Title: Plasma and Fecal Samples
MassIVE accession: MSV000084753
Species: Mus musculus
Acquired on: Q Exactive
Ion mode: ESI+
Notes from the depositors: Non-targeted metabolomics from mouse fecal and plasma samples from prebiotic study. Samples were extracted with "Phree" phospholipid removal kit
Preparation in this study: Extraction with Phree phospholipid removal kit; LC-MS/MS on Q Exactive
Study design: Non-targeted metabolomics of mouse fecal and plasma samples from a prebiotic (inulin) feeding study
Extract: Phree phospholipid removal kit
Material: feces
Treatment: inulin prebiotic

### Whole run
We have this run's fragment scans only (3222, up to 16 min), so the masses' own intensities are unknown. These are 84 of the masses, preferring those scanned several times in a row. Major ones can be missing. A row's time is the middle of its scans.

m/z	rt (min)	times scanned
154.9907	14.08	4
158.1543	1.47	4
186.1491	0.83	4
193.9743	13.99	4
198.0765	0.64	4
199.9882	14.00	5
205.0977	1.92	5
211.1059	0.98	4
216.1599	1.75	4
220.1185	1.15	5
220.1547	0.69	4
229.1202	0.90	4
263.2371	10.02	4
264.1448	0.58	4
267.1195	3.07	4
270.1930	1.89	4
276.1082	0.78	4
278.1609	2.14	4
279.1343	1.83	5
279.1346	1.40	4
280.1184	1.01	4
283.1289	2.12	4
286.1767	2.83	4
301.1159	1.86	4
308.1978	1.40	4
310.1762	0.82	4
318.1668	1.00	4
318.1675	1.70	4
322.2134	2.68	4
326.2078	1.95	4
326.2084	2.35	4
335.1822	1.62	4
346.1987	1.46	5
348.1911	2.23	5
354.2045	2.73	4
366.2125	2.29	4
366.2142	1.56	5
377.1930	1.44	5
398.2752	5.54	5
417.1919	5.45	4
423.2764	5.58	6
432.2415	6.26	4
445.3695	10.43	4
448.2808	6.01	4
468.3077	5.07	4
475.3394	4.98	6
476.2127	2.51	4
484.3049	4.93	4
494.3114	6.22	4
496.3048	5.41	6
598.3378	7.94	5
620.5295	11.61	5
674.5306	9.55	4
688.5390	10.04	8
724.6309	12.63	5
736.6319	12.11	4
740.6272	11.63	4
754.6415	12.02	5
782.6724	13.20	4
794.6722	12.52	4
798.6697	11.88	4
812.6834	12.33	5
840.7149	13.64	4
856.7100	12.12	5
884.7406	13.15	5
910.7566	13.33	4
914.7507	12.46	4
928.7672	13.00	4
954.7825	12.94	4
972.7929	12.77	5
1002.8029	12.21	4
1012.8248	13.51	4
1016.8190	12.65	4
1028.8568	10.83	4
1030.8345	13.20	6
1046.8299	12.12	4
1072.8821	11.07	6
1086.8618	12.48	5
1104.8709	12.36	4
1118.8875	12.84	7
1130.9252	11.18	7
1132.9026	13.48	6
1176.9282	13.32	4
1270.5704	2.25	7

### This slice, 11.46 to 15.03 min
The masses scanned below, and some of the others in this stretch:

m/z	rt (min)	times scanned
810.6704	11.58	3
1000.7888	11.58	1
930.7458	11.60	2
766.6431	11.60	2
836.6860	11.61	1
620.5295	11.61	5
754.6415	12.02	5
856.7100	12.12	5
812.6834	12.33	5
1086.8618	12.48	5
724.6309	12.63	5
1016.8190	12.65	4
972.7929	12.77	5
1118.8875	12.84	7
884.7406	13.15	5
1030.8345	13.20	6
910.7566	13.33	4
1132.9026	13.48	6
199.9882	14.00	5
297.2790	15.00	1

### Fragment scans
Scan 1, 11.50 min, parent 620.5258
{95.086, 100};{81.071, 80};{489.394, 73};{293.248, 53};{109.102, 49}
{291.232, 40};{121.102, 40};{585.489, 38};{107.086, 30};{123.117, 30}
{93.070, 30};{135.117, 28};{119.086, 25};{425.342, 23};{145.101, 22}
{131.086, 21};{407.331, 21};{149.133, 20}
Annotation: Ion formula probably C38H70NO5+.
Assigned peaks: 585.489 C38H65O4+ (loss of H2O + NH3) | 489.394 C31H53O4+ | 293.248 C19H33O2+ | 291.232 C19H31O2+ | 149.133 C11H17+ | 145.101 C11H13+ | 135.117 C10H15+ | 131.086 C10H11+ | 123.117 C9H15+ | 121.102 C9H13+ | 119.086 C9H11+ | 109.102 C8H13+ | 107.086 C8H11+ | 95.086 C7H11+ | 93.070 C7H9+ | 81.071 C6H9+

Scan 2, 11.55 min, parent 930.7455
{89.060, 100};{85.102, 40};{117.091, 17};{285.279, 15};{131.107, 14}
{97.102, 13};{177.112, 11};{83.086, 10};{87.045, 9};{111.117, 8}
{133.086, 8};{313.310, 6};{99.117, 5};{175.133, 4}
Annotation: Ion formula probably C49H104NO14+. (p = 0.81).
Assigned peaks: 313.310 C20H41O2+ | 285.279 C18H37O2+ | 175.133 C9H19O3+ | 131.107 C7H15O2+ | 117.091 C6H13O2+ | 111.117 C8H15+ | 99.117 C7H15+ | 97.102 C7H13+ | 87.045 C4H7O2+ | 85.102 C6H13+ | 83.086 C6H11+

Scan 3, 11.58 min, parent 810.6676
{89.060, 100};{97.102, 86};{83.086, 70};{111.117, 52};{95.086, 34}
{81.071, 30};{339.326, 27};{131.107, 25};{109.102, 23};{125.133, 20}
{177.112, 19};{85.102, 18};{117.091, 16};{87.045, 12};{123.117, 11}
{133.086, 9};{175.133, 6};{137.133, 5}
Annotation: Low-mass fragments fit 137.133 C10H17+, 131.107 C7H15O2+, 125.133 C9H17+, 123.117 C9H15+, 117.091 C6H13O2+, 111.117 C8H15+, 109.102 C8H13+, 97.102 C7H13+, 95.086 C7H11+, 89.060 C4H9O2+, 87.045 C4H7O2+, 85.102 C6H13+, 83.086 C6H11+, 81.071 C6H9+. Often a marker: 89.060 (polyethylene glycol unit); isomers are possible. No formula scored well. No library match.

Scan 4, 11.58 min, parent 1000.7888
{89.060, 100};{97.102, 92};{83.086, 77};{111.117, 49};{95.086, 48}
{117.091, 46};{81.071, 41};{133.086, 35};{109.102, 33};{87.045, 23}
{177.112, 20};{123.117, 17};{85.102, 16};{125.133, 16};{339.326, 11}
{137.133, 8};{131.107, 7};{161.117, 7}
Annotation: Ion formula probably C53H110NO15+. Another ion of the same compound would help confirm this. (p = 0.79).
Assigned peaks: 339.326 C22H43O2+ | 161.117 C8H17O3+ | 137.133 C10H17+ | 131.107 C7H15O2+ | 125.133 C9H17+ | 123.117 C9H15+ | 117.091 C6H13O2+ | 111.117 C8H15+ | 109.102 C8H13+ | 97.102 C7H13+ | 95.086 C7H11+ | 87.045 C4H7O2+ | 85.102 C6H13+ | 83.086 C6H11+ | 81.071 C6H9+

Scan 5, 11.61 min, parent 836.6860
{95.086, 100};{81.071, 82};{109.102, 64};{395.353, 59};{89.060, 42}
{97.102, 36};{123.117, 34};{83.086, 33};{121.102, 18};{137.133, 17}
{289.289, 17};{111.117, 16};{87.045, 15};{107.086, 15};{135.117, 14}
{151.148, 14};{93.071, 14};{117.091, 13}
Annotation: Low-mass fragments fit 151.148 C11H19+, 137.133 C10H17+, 135.117 C10H15+, 123.117 C9H15+, 121.102 C9H13+, 117.091 C6H13O2+, 111.117 C8H15+, 109.102 C8H13+, 107.086 C8H11+, 97.102 C7H13+, 95.086 C7H11+, 93.071 C7H9+, 89.060 C4H9O2+, 87.045 C4H7O2+, 83.086 C6H11+, 81.071 C6H9+. Often a marker: 89.060 (polyethylene glycol unit); isomers are possible. No formula scored well. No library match.

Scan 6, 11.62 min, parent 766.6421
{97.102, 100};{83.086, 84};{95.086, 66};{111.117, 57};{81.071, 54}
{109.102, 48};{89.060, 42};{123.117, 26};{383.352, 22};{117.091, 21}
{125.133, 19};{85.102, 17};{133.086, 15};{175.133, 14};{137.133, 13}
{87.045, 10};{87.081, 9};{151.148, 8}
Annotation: Low-mass fragments fit 151.148 C11H19+, 137.133 C10H17+, 133.086 C6H13O3+, 125.133 C9H17+, 123.117 C9H15+, 117.091 C6H13O2+, 111.117 C8H15+, 109.102 C8H13+, 97.102 C7H13+, 95.086 C7H11+, 89.060 C4H9O2+, 87.081 C5H11O+, 87.045 C4H7O2+, 85.102 C6H13+, 83.086 C6H11+, 81.071 C6H9+. Often a marker: 133.086 (polyethylene glycol unit), 89.060 (polyethylene glycol unit); isomers are possible. No formula scored well. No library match.

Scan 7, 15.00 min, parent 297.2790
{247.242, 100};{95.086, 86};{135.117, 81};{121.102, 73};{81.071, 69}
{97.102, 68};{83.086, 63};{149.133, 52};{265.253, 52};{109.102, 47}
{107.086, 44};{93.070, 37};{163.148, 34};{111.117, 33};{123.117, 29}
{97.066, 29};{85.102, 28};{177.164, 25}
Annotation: C19H37O2+; most likely C19H36O2 as [M+H]+. No structure assigned. (p = 0.84).
Assigned peaks: 265.253 C18H33O+ (loss of CH4O) | 247.242 C18H31+ | 163.148 C12H19+ | 149.133 C11H17+ | 135.117 C10H15+ | 123.117 C9H15+ | 121.102 C9H13+ | 111.117 C8H15+ | 109.102 C8H13+ | 107.086 C8H11+ | 97.102 C7H13+ | 97.066 C6H9O+ | 95.086 C7H11+ | 93.070 C7H9+ | 85.102 C6H13+ | 83.086 C6H11+ | 81.071 C6H9+

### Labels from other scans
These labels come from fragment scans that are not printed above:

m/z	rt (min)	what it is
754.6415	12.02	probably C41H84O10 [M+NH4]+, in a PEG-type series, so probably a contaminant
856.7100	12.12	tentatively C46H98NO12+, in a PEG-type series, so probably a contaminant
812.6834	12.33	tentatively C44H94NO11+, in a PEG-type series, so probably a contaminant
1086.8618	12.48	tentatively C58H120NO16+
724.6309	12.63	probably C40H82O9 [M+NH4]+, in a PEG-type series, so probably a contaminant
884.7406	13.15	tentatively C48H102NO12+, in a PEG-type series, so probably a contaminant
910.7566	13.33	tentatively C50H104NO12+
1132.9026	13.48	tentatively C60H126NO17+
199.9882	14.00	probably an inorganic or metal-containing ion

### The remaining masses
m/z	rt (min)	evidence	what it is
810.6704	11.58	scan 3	unlabelled
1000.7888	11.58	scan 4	tentatively C53H110NO15+, in a PEG-type series, so probably a contaminant
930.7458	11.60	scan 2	tentatively C49H104NO14+, in a PEG-type series, so probably a contaminant
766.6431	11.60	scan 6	unlabelled
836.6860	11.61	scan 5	unlabelled
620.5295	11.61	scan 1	tentatively C38H70NO5+
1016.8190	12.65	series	likely a PEG-type polymer or detergent, in a series with steps of C2H4O
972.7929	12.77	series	likely a PEG-type polymer or detergent, in a series with steps of C2H4O
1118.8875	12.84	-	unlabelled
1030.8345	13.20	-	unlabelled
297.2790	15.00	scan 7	probably C19H36O2 [M+H]+